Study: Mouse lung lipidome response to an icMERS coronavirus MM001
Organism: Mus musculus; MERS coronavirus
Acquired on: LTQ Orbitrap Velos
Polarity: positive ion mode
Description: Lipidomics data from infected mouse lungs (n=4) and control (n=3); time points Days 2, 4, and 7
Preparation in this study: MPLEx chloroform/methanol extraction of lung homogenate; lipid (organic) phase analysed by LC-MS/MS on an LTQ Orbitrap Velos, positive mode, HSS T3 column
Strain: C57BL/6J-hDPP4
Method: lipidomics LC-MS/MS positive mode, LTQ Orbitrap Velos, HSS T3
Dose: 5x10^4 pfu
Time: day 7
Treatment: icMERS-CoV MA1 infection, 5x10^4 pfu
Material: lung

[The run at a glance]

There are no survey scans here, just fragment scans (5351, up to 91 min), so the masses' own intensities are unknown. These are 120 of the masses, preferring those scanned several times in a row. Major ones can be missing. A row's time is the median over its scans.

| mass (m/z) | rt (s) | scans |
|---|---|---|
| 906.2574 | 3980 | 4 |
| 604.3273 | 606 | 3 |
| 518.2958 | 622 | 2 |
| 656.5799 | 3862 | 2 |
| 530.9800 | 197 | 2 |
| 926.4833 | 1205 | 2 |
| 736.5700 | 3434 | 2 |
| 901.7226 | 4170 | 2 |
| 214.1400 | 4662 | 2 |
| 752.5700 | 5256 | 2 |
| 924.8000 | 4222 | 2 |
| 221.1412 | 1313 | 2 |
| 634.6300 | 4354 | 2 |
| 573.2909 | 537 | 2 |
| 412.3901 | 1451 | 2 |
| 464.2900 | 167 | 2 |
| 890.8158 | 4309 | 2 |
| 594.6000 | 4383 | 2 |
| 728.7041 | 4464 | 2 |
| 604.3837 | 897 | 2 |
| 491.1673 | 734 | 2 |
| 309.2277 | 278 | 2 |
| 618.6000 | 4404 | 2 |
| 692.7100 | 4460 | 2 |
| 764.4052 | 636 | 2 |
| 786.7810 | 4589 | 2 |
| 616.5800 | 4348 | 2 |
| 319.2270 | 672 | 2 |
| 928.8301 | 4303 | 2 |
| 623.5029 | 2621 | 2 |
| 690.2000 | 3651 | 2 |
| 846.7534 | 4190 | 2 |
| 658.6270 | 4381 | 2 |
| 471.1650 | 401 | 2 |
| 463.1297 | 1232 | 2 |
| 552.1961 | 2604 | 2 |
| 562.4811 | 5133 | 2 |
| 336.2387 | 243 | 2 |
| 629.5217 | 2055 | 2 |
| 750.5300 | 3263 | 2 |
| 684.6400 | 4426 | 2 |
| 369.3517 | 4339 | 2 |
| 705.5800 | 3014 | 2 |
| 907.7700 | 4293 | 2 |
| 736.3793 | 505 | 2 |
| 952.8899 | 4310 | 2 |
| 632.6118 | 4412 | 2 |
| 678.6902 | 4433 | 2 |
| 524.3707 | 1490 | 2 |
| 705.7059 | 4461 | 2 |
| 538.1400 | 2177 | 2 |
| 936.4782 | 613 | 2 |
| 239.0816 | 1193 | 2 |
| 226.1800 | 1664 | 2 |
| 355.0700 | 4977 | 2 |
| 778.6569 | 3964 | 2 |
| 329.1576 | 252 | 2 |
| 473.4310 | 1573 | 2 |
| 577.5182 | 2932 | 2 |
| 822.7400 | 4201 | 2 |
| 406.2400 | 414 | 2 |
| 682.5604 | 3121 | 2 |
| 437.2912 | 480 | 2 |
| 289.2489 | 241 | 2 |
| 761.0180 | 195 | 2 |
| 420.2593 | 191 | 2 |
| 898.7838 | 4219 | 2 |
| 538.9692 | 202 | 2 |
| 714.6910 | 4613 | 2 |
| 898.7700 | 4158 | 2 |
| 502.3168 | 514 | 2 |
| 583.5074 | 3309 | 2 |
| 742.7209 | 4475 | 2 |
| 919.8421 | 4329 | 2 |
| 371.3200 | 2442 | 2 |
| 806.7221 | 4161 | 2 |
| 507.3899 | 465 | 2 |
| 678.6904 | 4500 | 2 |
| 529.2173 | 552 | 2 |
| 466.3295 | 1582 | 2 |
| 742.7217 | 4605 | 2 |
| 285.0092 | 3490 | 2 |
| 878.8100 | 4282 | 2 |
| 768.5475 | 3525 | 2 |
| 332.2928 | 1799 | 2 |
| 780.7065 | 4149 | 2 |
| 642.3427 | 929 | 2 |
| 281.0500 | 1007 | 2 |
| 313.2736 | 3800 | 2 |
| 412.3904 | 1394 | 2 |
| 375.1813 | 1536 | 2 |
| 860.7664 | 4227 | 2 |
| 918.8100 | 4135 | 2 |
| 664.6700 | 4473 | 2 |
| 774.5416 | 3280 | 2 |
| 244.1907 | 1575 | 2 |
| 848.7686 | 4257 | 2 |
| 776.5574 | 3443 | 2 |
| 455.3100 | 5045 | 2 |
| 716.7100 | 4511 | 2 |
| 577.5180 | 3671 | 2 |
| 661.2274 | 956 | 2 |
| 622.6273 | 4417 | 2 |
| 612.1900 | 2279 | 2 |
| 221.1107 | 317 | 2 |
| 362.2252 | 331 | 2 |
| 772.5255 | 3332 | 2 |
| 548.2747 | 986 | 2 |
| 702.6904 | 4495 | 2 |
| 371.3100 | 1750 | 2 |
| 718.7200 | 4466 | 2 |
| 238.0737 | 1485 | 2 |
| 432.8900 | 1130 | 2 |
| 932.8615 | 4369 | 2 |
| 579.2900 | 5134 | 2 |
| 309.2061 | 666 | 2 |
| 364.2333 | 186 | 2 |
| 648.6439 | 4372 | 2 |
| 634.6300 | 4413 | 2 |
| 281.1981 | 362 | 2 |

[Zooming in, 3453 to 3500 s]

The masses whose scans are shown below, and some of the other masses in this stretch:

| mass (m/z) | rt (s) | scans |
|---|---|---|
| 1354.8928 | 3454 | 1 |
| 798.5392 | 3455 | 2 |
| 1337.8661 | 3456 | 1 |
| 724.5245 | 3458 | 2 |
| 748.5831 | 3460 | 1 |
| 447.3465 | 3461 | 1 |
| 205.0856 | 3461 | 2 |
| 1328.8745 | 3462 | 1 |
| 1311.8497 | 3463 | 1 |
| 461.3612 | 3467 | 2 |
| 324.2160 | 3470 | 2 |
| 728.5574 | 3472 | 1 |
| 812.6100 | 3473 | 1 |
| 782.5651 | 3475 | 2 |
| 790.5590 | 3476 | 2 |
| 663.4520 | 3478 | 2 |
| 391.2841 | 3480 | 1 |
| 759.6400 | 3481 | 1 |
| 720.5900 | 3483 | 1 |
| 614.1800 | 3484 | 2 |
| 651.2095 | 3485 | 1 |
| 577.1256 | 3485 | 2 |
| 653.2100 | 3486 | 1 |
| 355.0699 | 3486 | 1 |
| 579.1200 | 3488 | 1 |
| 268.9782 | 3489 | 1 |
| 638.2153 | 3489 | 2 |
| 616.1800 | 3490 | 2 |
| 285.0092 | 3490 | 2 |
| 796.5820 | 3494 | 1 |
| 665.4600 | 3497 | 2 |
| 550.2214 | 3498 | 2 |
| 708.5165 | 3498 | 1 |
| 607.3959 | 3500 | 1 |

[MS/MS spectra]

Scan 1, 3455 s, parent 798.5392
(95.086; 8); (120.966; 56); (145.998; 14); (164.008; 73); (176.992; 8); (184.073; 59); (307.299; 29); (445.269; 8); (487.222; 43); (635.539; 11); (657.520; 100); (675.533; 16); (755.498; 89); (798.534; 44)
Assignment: Composition C45H78NNaO7P+; not identified further. Likely class: Glycerophospholipids.
Assigned peaks:
  798.534 = C45H78NNaO7P+ precursor
  755.498 = C43H73NaO7P+ (loss of C2H5N)
  487.222 = C25H37NaO6P+
  176.992 = C3H7NaO5P+
  164.008 = C2H8NNaO4P+
  145.998 = C2H6NNaO3P+
  95.086 = C7H11+

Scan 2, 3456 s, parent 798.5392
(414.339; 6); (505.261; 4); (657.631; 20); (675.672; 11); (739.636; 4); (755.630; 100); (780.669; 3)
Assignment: Composition C45H78NNaO7P+; not identified further. A better scan would help confirm this. Much of the strong signal is not assigned to this ion.

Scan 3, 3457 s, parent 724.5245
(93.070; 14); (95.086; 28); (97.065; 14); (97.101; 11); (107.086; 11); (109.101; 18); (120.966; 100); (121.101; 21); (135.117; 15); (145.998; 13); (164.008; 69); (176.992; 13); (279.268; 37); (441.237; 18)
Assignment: Composition C39H76NNaO7P+; not identified further. Likely class: Glycerophospholipids.
Assigned peaks:
  441.237 = C21H39NaO6P+
  279.268 = C19H35O+
  176.992 = C3H7NaO5P+
  164.008 = C2H8NNaO4P+
  145.998 = C2H6NNaO3P+
  135.117 = C10H15+
  121.101 = C9H13+
  109.101 = C8H13+
  107.086 = C8H11+
  97.101 = C7H13+
  97.065 = C6H9O+
  95.086 = C7H11+
  93.070 = C7H9+

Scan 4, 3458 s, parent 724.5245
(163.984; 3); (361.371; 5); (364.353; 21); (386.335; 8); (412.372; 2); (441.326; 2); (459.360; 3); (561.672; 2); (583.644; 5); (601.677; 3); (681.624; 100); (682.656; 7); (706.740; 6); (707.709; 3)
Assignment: Composition C39H76NNaO7P+; not identified further. A better scan would help confirm this. Much of the strong signal is not assigned to this ion.

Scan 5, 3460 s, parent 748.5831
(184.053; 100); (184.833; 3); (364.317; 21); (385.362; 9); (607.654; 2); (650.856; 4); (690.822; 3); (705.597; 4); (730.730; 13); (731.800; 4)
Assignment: Tentative composition C41H83NO8P+. Likely class: Glycerophospholipids.

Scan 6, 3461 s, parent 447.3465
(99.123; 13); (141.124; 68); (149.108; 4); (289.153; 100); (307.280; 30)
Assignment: Tentative composition C28H47O4+. Much of the strong signal is not assigned to this ion.

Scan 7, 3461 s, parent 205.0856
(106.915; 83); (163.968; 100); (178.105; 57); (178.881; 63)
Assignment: Tentative composition C12H13O3+.

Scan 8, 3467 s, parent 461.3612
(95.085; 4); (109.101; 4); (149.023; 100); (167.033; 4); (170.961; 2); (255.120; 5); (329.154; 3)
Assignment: C29H49O4+; most likely C29H48O4 as [M+H]+. No structure assigned. Likely class: Benzene and substituted derivatives.
Chance of each structure for C29H48O4 [M+H]+:
  0.23 1-O-decyl 2-O-undecyl benzene-1,2-dicarboxylate, CCCCCCCCCCCOC(=O)c1ccccc1C(=O)OCCCCCCCCCC
  0.11 2-henicosoxycarbonylbenzoic acid, CCCCCCCCCCCCCCCCCCCCCOC(=O)c1ccccc1C(=O)O
  0.66 other
Assigned peaks:
  149.023 = C8H5O3+
  109.101 = C8H13+

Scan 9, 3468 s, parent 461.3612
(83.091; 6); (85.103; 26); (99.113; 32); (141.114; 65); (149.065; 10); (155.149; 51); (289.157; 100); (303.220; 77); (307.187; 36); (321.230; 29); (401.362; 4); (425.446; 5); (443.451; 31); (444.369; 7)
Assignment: Composition C29H49O4+; not identified further. A better scan would help confirm this. Much of the strong signal is not assigned to this ion.

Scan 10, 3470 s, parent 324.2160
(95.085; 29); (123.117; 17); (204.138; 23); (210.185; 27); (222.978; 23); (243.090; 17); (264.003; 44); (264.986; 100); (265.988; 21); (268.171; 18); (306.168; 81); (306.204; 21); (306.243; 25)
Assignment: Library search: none. No confident formula. Low-mass fragments fit 123.117 C9H15+, 95.085 C7H11+.

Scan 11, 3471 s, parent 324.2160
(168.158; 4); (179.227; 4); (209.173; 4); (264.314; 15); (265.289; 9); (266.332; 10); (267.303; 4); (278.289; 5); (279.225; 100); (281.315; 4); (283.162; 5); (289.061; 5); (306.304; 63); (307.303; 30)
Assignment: Tentative composition C18H30NO4+. Much of the strong signal is not assigned to this ion.

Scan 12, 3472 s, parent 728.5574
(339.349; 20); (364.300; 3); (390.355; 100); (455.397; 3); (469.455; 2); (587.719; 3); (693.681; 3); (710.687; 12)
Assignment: Tentative composition C41H79NO7P+. A better scan would help confirm this.

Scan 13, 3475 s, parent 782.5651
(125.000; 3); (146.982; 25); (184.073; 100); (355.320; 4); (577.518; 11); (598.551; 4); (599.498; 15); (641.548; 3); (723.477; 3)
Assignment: Composition C42H82NNaO8P+; not identified further. Likely class: Glycerophospholipids.
Assigned peaks:
  146.982 = C2H5NaO4P+

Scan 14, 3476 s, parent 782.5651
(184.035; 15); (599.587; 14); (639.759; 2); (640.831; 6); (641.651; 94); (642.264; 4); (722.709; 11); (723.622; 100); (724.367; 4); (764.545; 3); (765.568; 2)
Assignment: Composition C42H82NNaO8P+; not identified further. A better scan would help confirm this. Much of the strong signal is not assigned to this ion.

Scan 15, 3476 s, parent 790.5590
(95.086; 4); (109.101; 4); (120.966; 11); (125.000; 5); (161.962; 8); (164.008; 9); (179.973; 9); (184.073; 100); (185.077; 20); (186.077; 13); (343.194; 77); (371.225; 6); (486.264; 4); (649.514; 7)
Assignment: C42H81NO10P+; most likely C42H80NO10P as [M+H]+. No structure assigned. Likely class: Glycerophospholipids.
Assigned peaks:
  649.514 = C36H74O7P+
  343.194 = C24H25NO+•
  184.073 = C5H15NO4P+
  125.000 = C2H6O4P+
  109.101 = C8H13+
  95.086 = C7H11+

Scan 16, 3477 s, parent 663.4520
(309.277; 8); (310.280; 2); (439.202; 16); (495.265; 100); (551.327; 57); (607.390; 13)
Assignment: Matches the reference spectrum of Tris(2,4-di-tert-butylphenyl)phosphate. Formula C42H63O4P, ion [M+H]+, structure CC(C)(C)c1ccc(OP(=O)(Oc2ccc(C(C)(C)C)cc2C(C)(C)C)Oc2ccc(C(C)(C)C)cc2C(C)(C)C)c(C(C)(C)C)c1. (Organic acids and derivatives > Organic phosphoric acids and derivatives).
Assigned peaks:
  607.390 = C38H56O4P+ (loss of C4H8)
  551.327 = C34H48O4P+
  495.265 = C30H40O4P+
  439.202 = C26H32O4P+

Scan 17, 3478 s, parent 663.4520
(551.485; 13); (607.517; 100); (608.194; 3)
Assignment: Composition C42H64O4P+; not identified further. A better scan would help confirm this. Much of the strong signal is not assigned to this ion.

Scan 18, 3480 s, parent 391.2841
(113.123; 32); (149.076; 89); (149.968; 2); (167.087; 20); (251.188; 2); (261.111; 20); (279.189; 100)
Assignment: Tentative composition C24H39O4+. Much of the strong signal is not assigned to this ion.

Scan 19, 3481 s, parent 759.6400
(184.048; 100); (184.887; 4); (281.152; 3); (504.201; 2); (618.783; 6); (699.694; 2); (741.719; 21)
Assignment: Tentative composition C43H88N2O6P+. A better scan would help confirm this.

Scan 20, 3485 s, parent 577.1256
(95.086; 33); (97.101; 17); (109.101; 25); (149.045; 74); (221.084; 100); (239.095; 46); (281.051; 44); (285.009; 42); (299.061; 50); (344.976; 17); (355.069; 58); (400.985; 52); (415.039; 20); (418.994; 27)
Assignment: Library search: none. No confident formula. Low-mass fragments fit 109.101 C8H13+, 97.101 C7H13+, 95.086 C7H11+.

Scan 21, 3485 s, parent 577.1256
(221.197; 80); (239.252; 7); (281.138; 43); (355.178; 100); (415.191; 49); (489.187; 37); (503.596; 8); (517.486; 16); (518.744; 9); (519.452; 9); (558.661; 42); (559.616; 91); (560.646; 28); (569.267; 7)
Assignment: Likely siloxane background ion. A better scan would help confirm this.

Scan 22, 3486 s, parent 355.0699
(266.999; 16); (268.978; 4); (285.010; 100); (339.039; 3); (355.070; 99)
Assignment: Likely siloxane background ion.

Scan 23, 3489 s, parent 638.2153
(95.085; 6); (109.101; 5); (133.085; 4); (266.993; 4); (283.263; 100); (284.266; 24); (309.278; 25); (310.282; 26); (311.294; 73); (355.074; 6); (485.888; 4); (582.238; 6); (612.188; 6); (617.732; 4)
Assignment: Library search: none. No confident formula. Low-mass fragments fit 109.101 C8H13+, 95.085 C7H11+.

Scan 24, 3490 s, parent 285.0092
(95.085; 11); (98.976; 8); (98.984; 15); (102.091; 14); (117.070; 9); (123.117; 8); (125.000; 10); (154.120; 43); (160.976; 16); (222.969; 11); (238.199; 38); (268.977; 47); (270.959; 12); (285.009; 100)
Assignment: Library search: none. No confident formula.

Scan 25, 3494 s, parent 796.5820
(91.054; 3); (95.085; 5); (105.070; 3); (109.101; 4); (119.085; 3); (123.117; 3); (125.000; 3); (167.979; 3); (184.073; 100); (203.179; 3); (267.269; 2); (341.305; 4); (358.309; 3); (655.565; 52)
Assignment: Composition C45H83NO8P+; not identified further. Likely class: Glycerophospholipids.
Assigned peaks:
  655.565 = C43H75O4+
  341.305 = C21H41O3+
  184.073 = C5H15NO4P+
  95.085 = C7H11+

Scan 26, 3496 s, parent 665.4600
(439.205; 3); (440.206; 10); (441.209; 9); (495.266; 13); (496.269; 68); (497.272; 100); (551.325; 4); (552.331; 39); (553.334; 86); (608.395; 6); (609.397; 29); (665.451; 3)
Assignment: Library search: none. Tentative formulas, best first: C38H65O9+ 0.23. Precursor loses C4H8 to 609.397.

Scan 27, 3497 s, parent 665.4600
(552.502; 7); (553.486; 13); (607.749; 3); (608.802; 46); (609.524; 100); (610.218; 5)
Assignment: Tentative composition C42H64O4P+. What was isolated is the M+2 isotope of that ion.

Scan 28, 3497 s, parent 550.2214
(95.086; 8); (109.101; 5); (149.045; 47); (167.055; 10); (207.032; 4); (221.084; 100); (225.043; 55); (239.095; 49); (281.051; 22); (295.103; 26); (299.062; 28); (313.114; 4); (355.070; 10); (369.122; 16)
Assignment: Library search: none. No confident formula. Low-mass fragments fit 109.101 C8H13+, 95.086 C7H11+.

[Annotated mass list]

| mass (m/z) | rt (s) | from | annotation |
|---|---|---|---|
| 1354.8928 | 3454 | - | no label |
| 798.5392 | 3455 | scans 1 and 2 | C45H78NNaO7P+ |
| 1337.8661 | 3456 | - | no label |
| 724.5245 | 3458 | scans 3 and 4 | C39H76NNaO7P+ |
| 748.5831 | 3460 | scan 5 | tentatively C41H83NO8P+ |
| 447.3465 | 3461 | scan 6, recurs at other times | tentatively C28H47O4+ (the spectrum may be mixed) (perhaps background, or a peak's tail) |
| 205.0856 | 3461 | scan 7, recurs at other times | tentatively C12H13O3+ (perhaps background, or a peak's tail) |
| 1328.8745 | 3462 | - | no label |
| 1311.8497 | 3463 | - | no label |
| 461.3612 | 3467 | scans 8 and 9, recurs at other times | probably C29H48O4 [M+H]+ (perhaps background, or a peak's tail) |
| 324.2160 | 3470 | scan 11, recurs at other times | tentatively C18H30NO4+ (the spectrum may be mixed) (perhaps background, or a peak's tail) |
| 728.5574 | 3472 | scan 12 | tentatively C41H79NO7P+ |
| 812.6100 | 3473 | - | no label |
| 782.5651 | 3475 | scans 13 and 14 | C42H82NNaO8P+ |
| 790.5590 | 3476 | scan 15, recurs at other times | probably C42H80NO10P [M+H]+ (perhaps background, or a peak's tail) |
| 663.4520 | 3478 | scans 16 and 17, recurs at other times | putatively Tris(2,4-di-tert-butylphenyl)phosphate, C42H63O4P [M+H]+, usually a lab contaminant (perhaps background, or a peak's tail) |
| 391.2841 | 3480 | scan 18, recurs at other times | tentatively C24H39O4+ (the spectrum may be mixed) (perhaps background, or a peak's tail) |
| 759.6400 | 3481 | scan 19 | tentatively C43H88N2O6P+ |
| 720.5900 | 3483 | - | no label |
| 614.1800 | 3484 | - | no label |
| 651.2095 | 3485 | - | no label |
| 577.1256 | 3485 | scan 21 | probably a siloxane background ion |
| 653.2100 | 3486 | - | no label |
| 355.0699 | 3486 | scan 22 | probably a siloxane background ion |
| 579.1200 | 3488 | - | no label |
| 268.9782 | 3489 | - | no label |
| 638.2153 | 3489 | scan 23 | no label |
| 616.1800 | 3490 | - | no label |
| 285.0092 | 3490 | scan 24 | no label |
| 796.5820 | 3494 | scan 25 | C45H83NO8P+ |
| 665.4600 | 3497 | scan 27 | perhaps an isotope peak of C42H64O4P+ |
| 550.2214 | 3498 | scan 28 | no label |
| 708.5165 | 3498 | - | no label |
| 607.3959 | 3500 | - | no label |